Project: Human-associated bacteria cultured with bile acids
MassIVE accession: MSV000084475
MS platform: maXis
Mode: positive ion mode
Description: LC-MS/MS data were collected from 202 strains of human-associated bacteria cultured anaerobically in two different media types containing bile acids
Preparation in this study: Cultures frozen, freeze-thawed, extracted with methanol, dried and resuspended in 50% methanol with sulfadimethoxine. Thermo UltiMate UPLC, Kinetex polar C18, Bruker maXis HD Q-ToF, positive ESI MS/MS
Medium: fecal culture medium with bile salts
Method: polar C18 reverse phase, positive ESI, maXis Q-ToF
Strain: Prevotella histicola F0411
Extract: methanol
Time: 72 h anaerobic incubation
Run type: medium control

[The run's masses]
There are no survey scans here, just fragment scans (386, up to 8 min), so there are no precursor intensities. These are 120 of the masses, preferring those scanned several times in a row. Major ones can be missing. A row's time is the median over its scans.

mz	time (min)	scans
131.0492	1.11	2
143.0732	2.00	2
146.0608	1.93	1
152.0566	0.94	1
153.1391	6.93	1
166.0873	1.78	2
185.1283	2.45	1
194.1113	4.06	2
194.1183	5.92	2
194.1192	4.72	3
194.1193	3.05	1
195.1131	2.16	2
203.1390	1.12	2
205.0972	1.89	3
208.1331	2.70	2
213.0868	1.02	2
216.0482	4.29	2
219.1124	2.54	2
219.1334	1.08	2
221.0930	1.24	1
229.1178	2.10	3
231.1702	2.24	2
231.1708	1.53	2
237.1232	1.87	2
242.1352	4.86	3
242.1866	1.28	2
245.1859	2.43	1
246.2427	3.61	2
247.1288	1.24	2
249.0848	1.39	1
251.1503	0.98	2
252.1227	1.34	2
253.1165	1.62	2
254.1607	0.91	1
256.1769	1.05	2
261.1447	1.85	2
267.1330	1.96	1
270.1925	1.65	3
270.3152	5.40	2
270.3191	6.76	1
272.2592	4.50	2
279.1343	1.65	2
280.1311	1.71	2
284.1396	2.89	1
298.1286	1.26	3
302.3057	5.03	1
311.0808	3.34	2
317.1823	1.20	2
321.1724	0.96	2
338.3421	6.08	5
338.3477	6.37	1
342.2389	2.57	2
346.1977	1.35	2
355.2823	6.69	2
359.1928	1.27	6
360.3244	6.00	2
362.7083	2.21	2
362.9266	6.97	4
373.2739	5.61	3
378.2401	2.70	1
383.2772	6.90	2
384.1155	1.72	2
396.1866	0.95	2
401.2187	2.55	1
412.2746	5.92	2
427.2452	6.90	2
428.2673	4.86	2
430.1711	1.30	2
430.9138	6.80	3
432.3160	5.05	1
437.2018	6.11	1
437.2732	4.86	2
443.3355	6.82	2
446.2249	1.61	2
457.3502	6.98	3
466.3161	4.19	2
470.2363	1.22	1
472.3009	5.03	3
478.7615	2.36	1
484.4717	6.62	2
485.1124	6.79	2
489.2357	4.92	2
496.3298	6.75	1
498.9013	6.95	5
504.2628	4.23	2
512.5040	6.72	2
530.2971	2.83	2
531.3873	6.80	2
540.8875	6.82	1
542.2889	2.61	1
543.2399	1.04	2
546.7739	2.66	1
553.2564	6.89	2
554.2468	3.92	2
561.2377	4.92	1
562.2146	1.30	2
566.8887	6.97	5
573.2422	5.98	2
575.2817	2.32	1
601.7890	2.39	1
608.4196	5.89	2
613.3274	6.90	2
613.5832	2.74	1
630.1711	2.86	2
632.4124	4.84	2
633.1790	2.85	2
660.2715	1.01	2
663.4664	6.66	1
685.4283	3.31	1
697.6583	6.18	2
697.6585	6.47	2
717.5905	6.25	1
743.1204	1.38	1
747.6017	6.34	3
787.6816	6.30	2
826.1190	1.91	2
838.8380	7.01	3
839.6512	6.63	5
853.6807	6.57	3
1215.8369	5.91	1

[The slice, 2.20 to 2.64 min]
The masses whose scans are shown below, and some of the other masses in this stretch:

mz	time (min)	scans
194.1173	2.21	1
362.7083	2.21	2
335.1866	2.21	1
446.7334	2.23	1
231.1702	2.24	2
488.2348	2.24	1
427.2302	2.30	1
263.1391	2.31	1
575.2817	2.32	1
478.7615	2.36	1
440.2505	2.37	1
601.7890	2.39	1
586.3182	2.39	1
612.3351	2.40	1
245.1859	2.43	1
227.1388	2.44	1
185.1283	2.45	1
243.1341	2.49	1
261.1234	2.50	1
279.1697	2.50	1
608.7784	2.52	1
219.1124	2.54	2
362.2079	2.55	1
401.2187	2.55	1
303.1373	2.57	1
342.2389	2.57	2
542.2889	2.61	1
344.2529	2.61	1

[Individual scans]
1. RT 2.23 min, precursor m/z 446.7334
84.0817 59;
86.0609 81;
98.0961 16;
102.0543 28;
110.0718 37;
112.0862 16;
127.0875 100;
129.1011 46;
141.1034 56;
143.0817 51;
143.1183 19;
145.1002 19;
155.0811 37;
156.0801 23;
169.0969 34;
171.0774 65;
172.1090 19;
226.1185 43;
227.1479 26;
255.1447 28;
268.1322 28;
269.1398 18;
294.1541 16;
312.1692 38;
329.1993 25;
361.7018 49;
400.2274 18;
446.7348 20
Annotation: Low-mass fragments fit 156.0801 C11H10N+, 143.1183 C7H15N2O+, 127.0875 C6H11N2O+, 112.0862 C5H10N3+, 102.0543 C4H8NO2+, 98.0961 C6H12N+, 86.0609 C4H8NO+, 84.0817 C5H10N+. Often a marker: 84.0817 (lysine or pipecolate immonium); isomers are possible. No formula scored well. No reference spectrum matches.

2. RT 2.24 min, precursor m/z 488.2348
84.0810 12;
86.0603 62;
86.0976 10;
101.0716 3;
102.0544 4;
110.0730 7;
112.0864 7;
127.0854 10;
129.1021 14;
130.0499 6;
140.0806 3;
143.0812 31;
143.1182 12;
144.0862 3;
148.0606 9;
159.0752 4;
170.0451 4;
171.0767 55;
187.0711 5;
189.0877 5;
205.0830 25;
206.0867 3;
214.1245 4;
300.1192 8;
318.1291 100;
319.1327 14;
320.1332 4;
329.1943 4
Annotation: [M+H]+ of C20H33N5O9; a weak lead is CC(C)CC(NC(=O)CN)C(=O)N1CC(O)CC1C(=O)NCC(=O)NC(CCC(=O)O)C(=O)O or something close to it. Confidence 0.51.
Assigned peaks: 84.0810 = C5H10N+; 86.0603 = C4H8NO+; 102.0544 = C4H8NO2+; 112.0864 = C5H10N3+; 129.1021 = C6H13N2O+; 130.0499 = C5H8NO3+; 143.0812 = C6H11N2O2+; 143.1182 = C7H15N2O+; 148.0606 = C5H10NO4+; 171.0767 = C7H11N2O3+; 187.0711 = C7H11N2O4+; 189.0877 = C7H13N2O4+; 205.0830 = C7H13N2O5+; 300.1192 = C12H18N3O6+; 318.1291 = C12H20N3O7+
Structure candidates for C20H33N5O9 [M+H]+, most likely first: CC(C)CC(NC(=O)CN)C(=O)N1CC(O)CC1C(=O)NCC(=O)NC(CCC(=O)O)C(=O)O 0.41; CCC(C)C(NC(=O)CN)C(=O)N1CC(O)CC1C(=O)NCC(=O)NC(CCC(=O)O)C(=O)O (in silico) 0.04; none of these 0.55

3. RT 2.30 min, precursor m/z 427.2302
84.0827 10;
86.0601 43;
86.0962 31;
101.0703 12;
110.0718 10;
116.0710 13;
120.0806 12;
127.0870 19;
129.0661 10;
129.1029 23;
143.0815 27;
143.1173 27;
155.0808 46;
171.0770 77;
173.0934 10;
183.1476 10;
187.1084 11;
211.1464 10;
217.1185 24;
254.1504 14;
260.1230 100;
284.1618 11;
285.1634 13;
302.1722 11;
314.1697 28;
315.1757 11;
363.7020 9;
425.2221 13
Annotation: Low-mass fragments fit 143.0815 C6H11N2O2+, 129.1029 C6H13N2O+, 127.0870 C6H11N2O+, 120.0806 C8H10N+, 116.0710 C5H10NO2+, 101.0703 C4H9N2O+, 86.0962 C5H12N+, 86.0601 C4H8NO+. Often a marker: 86.0962 (leucine or isoleucine immonium); isomers are possible. No formula scored well. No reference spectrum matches.

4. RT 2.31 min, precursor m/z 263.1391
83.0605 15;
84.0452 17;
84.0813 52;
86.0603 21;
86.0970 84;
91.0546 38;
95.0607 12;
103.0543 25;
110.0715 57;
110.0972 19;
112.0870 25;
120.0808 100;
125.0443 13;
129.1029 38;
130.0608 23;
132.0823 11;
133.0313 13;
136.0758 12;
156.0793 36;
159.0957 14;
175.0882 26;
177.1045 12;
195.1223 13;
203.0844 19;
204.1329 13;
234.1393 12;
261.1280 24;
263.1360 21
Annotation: Ion formula probably C14H19N2O3+. Confidence 0.65.
Assigned peaks: 83.0605 = C4H7N2+; 84.0452 = C4H6NO+; 84.0813 = C5H10N+; 86.0603 = C4H8NO+; 86.0970 = C5H12N+; 91.0546 = C7H7+; 95.0607 = C5H7N2+; 103.0543 = C8H7+; 110.0972 = C7H12N+; 120.0808 = C8H10N+; 129.1029 = C6H13N2O+; 136.0758 = C8H10NO+; 263.1360 = C14H19N2O3+ precursor

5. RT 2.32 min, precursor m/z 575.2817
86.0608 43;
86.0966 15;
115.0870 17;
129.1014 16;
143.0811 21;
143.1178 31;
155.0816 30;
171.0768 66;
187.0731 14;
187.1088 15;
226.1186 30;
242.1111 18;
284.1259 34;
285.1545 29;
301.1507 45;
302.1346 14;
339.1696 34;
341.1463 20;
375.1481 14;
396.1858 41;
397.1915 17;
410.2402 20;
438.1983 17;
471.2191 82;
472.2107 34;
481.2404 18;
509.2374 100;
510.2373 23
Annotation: Low-mass fragments fit 155.0816 C7H11N2O2+, 143.0811 C6H11N2O2+, 115.0870 C5H11N2O+, 86.0966 C5H12N+, 86.0608 C4H8NO+. Often a marker: 86.0966 (leucine or isoleucine immonium); isomers are possible. No formula scored well. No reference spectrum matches.

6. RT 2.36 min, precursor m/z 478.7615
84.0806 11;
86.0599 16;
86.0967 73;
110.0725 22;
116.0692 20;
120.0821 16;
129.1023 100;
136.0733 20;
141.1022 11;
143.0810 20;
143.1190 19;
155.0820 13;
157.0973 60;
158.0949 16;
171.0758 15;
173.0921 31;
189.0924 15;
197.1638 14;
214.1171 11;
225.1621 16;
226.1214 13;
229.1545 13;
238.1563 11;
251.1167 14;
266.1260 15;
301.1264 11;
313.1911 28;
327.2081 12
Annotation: Low-mass fragments fit 171.0758 C7H11N2O3+, 157.0973 C7H13N2O2+, 143.0810 C6H11N2O2+, 86.0967 C5H12N+, 86.0599 C4H8NO+, 84.0806 C5H10N+. Often a marker: 86.0967 (leucine or isoleucine immonium); isomers are possible. No formula scored well. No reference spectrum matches.

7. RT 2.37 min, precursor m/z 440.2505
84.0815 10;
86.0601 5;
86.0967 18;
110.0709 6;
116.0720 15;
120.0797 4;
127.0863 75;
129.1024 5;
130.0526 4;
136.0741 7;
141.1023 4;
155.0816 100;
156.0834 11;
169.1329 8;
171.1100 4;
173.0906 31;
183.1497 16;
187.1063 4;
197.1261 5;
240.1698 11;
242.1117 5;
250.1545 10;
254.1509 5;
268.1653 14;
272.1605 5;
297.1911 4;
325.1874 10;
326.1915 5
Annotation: [M+H]+ of C20H33N5O6; a weak lead is CC(C)CC(NC(=O)C1CCCN1C(=O)CN)C(=O)NCC(=O)N1CCCC1C(=O)O or something close to it. Confidence 0.51. Class: Polypeptides.
Assigned peaks: 84.0815 = C5H10N+; 86.0601 = C4H8NO+; 86.0967 = C5H12N+; 110.0709 = C5H8N3+; 127.0863 = C6H11N2O+; 129.1024 = C6H13N2O+; 141.1023 = C7H13N2O+; 155.0816 = C7H11N2O2+; 169.1329 = C9H17N2O+; 183.1497 = C10H19N2O+; 240.1698 = C12H22N3O2+; 250.1545 = C13H20N3O2+; 254.1509 = C12H20N3O3+; 268.1653 = C13H22N3O3+; 272.1605 = C12H22N3O4+; 325.1874 = C15H25N4O4+
Structure candidates for C20H33N5O6 [M+H]+, most likely first: CC(C)CC(NC(=O)C1CCCN1C(=O)CN)C(=O)NCC(=O)N1CCCC1C(=O)O 0.39; CCC(C)C(NC(=O)C1CCCN1C(=O)CN)C(=O)NCC(=O)N1CCCC1C(=O)O 0.15; none of these 0.46

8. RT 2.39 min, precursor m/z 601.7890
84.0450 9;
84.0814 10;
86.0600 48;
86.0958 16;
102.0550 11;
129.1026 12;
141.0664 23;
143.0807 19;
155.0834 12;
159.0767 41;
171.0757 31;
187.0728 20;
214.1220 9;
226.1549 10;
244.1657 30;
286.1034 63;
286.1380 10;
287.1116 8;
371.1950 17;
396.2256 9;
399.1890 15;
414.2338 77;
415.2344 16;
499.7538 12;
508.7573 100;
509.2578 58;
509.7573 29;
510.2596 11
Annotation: Low-mass fragments fit 171.0757 C7H11N2O3+, 143.0807 C6H11N2O2+, 129.1026 C6H13N2O+, 102.0550 C4H8NO2+, 86.0958 C5H12N+, 86.0600 C4H8NO+, 84.0814 C5H10N+, 84.0450 C4H6NO+. Often a marker: 86.0958 (leucine or isoleucine immonium); isomers are possible. No formula scored well. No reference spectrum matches.

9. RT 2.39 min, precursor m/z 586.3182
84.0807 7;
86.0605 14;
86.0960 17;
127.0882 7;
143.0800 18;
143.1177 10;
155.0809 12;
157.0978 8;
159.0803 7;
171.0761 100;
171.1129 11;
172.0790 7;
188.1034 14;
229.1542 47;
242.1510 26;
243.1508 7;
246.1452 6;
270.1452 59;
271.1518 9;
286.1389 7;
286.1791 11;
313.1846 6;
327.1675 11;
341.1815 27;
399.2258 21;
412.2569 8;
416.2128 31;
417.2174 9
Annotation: C25H44N7O9+; most likely C25H43N7O9 as [M+H]+. No structure assigned. Confidence 0.81.
Assigned peaks: 84.0807 = C5H10N+; 86.0605 = C4H8NO+; 86.0960 = C5H12N+; 143.1177 = C7H15N2O+; 155.0809 = C7H11N2O2+; 157.0978 = C7H13N2O2+; 159.0803 = C11H11O+; 171.0761 = C7H11N2O3+; 171.1129 = C8H15N2O2+; 188.1034 = C7H14N3O3+; 229.1542 = C11H21N2O3+; 271.1518 = C10H19N6O3+; 286.1389 = C12H20N3O5+; 416.2128 = C17H30N5O7+

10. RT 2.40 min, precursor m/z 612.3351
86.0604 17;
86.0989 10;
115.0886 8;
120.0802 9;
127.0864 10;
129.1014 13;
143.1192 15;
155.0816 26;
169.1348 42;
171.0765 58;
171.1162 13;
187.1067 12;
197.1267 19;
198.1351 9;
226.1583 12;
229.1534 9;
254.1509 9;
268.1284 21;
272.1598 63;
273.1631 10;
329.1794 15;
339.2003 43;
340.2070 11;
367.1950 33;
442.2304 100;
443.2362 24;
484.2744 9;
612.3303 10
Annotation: Ion formula probably C27H46N7O9+. Confidence 0.60.
Assigned peaks: 86.0604 = C4H8NO+; 120.0802 = C8H10N+; 127.0864 = C6H11N2O+; 129.1014 = C6H13N2O+; 155.0816 = C7H11N2O2+; 171.0765 = C7H11N2O3+; 171.1162 = C13H15+; 197.1267 = C8H15N5O+•; 198.1351 = C8H16N5O+; 226.1583 = C16H20N+; 254.1509 = C12H20N3O3+; 268.1284 = C12H18N3O4+; 272.1598 = C12H22N3O4+; 442.2304 = C19H32N5O7+; 612.3303 = C27H46N7O9+ precursor

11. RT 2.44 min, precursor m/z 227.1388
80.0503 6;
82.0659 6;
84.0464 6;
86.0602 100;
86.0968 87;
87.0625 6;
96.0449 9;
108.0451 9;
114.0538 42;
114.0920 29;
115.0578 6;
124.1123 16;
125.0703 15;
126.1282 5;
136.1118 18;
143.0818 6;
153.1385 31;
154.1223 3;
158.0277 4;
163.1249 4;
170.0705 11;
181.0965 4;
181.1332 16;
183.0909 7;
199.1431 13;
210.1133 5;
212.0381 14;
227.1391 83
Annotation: [M+H]+ of C11H18N2O3; probably cyclo(L-Leu-L-4-Hyp), CC(C)CC1NC(=O)C2CC(O)CN2C1=O or a near isomer. Confidence 0.83. Class: Carboxylic acids and derivatives.
Assigned peaks: 80.0503 = C5H6N+; 82.0659 = C5H8N+; 86.0602 = C4H8NO+; 86.0968 = C5H12N+; 96.0449 = C5H6NO+; 108.0451 = C6H6NO+; 114.0920 = C6H12NO+; 124.1123 = C8H14N+; 125.0703 = C6H9N2O+; 126.1282 = C8H16N+; 136.1118 = C9H14N+ loss of C2H5NO3; 143.0818 = C6H11N2O2+ loss of C5H8O; 153.1385 = C9H17N2+ loss of C2H2O3; 181.0965 = C9H13N2O2+ loss of C2H6O; 181.1332 = C10H17N2O+ loss of CH2O2; 199.1431 = C10H19N2O2+ loss of CO; 210.1133 = C11H16NO3+ loss of NH3; 227.1391 = C11H19N2O3+ precursor
Structure candidates for C11H18N2O3 [M+H]+, most likely first: cyclo(L-Leu-L-4-Hyp), CC(C)CC1NC(=O)C2CC(O)CN2C1=O 0.26; CC(C)CC1NC(=O)C2C(O)CCN2C1=O 0.13; CCC(C)C1NC(=O)C2CC(O)CN2C1=O 0.05; none of these 0.56

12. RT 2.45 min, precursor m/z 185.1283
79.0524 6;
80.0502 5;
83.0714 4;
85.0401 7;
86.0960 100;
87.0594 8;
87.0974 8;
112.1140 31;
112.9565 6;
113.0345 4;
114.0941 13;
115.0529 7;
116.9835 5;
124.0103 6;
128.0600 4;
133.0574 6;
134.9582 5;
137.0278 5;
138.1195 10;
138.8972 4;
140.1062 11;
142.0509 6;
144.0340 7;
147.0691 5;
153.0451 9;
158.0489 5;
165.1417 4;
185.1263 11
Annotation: Ion formula probably C9H17N2O2+. Confidence 0.85. Class: Carboxylic acids and derivatives.
Assigned peaks: 80.0502 = C5H6N+; 85.0401 = C3H5N2O+; 86.0960 = C5H12N+ loss of C4H5NO2; 113.0345 = C4H5N2O2+ loss of C5H12; 140.1062 = C8H14NO+ loss of CH3NO; 185.1263 = C9H17N2O2+ precursor
Structure candidates for C9H16N2O2 [M+H]+, most likely first: 3-methyl-6-(2-methylpropyl)piperazine-2,5-dione, CC(C)CC1NC(=O)C(C)NC1=O 0.14; 3-[(2S)-Butan-2-yl]-6-methylpiperazine-2,5-dione, CCC(C)C1NC(=O)C(C)NC1=O 0.08; none of these 0.78

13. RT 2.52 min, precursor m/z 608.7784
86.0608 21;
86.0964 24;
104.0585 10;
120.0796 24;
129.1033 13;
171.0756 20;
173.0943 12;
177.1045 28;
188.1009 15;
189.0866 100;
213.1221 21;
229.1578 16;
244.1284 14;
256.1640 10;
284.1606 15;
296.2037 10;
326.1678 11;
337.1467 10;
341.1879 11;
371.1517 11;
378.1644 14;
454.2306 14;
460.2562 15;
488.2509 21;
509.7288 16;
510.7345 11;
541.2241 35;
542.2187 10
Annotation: Low-mass fragments fit 171.0756 C7H11N2O3+, 86.0964 C5H12N+, 86.0608 C4H8NO+. Often a marker: 86.0964 (leucine or isoleucine immonium); isomers are possible. No formula scored well. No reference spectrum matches.

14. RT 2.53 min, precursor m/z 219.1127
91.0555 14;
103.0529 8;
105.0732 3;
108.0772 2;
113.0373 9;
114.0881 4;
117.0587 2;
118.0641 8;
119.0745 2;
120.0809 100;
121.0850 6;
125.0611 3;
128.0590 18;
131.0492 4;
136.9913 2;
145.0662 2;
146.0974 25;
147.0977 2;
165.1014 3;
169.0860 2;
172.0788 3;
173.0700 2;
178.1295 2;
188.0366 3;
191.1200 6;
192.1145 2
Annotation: C12H15N2O2+; most likely C12H14N2O2 as [M+H]+. No structure assigned. Confidence 0.92. Class: Carboxylic acids and derivatives. This scan alone may not settle the call.
Assigned peaks: 120.0809 = C8H10N+ loss of C4H5NO2
Structure candidates for C12H14N2O2 [M+H]+, most likely first: Cyclo(L-Phe-Ala), CC1NC(=O)C(Cc2ccccc2)NC1=O 0.47; none of these 0.53

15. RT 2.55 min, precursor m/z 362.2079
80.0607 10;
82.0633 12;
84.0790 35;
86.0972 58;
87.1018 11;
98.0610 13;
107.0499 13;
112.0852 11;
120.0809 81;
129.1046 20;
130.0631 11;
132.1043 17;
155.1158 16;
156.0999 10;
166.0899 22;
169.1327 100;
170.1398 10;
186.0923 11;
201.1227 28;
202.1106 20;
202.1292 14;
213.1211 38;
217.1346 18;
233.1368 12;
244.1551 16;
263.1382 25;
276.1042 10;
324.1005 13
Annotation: Ion formula probably C19H28N3O4+. Confidence 0.84.
Assigned peaks: 86.0972 = C5H12N+; 107.0499 = C7H7O+; 120.0809 = C8H10N+; 169.1327 = C9H17N2O+; 186.0923 = C12H12NO+; 201.1227 = C9H17N2O3+; 202.1106 = C12H14N2O+•; 217.1346 = C13H17N2O+; 244.1551 = C12H22NO4+; 263.1382 = C14H19N2O3+ loss of C5H9NO
Structure candidates for C19H29N3O5 [M+H-H2O]+, most likely first: Leu-Thr-Phe, CC(C)CC(N)C(=O)NC(C(=O)NC(Cc1ccccc1)C(=O)O)C(C)O 0.22; none of these 0.78

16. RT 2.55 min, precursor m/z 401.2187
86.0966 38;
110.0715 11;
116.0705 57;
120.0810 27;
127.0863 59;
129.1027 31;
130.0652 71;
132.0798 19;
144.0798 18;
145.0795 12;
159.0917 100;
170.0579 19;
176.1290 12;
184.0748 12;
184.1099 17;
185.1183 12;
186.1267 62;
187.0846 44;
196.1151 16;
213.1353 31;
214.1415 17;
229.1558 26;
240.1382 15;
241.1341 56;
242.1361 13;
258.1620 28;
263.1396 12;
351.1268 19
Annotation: [M+H]+ of C21H28N4O4; probably CC(C)C(NC(=O)C(N)Cc1c[nH]c2ccccc12)C(=O)N1CCCC1C(=O)O or a near isomer. Confidence 0.71. Class: Carboxylic acids and derivatives.
Assigned peaks: 86.0966 = C5H12N+; 110.0715 = C5H8N3+; 116.0705 = C5H10NO2+; 120.0810 = C8H10N+; 127.0863 = C6H11N2O+; 129.1027 = C6H13N2O+; 130.0652 = C9H8N+; 132.0798 = C9H10N+; 144.0798 = C10H10N+; 159.0917 = C10H11N2+; 176.1290 = C8H18NO3+; 184.0748 = C12H10NO+; 185.1183 = C10H17O3+; 186.1267 = C13H16N+; 213.1353 = C9H17N4O2+; 229.1558 = C11H21N2O3+; 240.1382 = C16H18NO+; 241.1341 = C15H17N2O+; 258.1620 = C17H22O2+•; 263.1396 = C14H19N2O3+

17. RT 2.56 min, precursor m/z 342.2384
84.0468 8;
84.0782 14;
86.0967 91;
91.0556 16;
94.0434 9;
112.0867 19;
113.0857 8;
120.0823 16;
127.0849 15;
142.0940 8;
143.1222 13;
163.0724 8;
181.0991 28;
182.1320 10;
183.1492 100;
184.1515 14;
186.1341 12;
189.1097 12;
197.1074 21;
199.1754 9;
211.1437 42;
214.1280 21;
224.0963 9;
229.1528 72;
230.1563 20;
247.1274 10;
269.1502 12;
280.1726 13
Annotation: C17H32N3O4+; most likely C17H31N3O4 as [M+H]+. No structure assigned. Confidence 0.81.
Assigned peaks: 86.0967 = C5H12N+; 112.0867 = C5H10N3+; 183.1492 = C10H19N2O+; 211.1437 = C11H19N2O2+; 269.1502 = C13H21N2O4+ loss of C4H11N
Structure candidates for C17H31N3O4 [M+H]+, most likely first: diprotin A, CCC(C)C(N)C(=O)N1CCCC1C(=O)NC(C(=O)O)C(C)CC 0.24; Leu-Pro-Ile, CCC(C)C(NC(=O)C1CCCN1C(=O)C(N)CC(C)C)C(=O)O 0.05; none of these 0.71

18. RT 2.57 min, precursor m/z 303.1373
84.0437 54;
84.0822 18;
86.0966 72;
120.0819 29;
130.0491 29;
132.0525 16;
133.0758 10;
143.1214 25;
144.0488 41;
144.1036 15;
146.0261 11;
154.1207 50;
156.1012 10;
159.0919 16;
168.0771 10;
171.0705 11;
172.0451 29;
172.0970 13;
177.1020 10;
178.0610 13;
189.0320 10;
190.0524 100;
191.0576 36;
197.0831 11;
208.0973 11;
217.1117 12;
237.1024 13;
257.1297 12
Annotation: C13H23N2O4S+; most likely C13H22N2O4S as [M+H]+. No structure assigned. Confidence 0.76. Class: Carboxylic acids and derivatives.
Assigned peaks: 84.0437 = C4H6NO+; 86.0966 = C5H12N+; 130.0491 = C5H8NO3+; 133.0758 = C8H9N2+; 146.0261 = C5H8NO2S+; 156.1012 = C8H14NO2+; 159.0919 = C10H11N2+; 168.0771 = C9H12O3+•; 172.0970 = C8H14NO3+; 177.1020 = C10H13N2O+; 189.0320 = C6H9N2O3S+; 190.0524 = C7H12NO3S+; 197.0831 = C7H17O4S+; 208.0973 = C11H14NO3+

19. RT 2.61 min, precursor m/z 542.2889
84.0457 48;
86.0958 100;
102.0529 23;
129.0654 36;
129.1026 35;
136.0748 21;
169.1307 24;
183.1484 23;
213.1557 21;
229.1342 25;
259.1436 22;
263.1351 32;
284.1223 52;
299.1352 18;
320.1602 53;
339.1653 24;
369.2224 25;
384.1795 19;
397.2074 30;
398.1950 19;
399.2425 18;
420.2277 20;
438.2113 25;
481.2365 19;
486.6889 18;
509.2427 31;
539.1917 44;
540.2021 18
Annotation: Low-mass fragments fit 129.1026 C6H13N2O+, 129.0654 C5H9N2O2+, 86.0958 C5H12N+. Often a marker: 86.0958 (leucine or isoleucine immonium); isomers are possible. No formula scored well. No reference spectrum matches.

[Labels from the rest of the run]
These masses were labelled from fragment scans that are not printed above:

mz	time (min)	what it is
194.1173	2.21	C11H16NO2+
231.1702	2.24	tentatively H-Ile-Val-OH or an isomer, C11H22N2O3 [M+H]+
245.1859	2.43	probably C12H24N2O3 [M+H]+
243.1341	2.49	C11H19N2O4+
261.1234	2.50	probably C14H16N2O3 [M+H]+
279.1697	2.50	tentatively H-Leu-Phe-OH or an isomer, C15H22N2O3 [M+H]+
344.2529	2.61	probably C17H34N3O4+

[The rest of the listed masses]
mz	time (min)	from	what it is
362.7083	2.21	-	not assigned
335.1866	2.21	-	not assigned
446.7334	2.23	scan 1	not assigned
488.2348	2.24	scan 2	tentatively CC(C)CC(NC(=O)CN)C(=O)N1CC(O)CC1C(=O)NCC(=O)NC(CCC(=O)O)C(=O)O or an isomer, C20H33N5O9 [M+H]+
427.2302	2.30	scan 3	not assigned
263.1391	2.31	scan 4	tentatively C14H19N2O3+
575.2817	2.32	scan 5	not assigned
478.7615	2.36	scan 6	not assigned
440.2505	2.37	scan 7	tentatively CC(C)CC(NC(=O)C1CCCN1C(=O)CN)C(=O)NCC(=O)N1CCCC1C(=O)O or an isomer, C20H33N5O6 [M+H]+
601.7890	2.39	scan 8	not assigned
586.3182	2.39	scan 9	probably C25H43N7O9 [M+H]+
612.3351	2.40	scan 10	tentatively C27H46N7O9+
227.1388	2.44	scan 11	likely cyclo(L-Leu-L-4-Hyp) or an isomer, C11H18N2O3 [M+H]+
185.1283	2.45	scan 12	tentatively C9H17N2O2+
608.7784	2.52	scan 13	not assigned
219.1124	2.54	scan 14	probably C12H14N2O2 [M+H]+
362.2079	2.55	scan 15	tentatively C19H28N3O4+
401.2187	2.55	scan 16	likely CC(C)C(NC(=O)C(N)Cc1c[nH]c2ccccc12)C(=O)N1CCCC1C(=O)O or an isomer, C21H28N4O4 [M+H]+
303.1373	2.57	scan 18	probably C13H22N2O4S [M+H]+
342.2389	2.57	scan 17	probably C17H31N3O4 [M+H]+
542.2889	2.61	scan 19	not assigned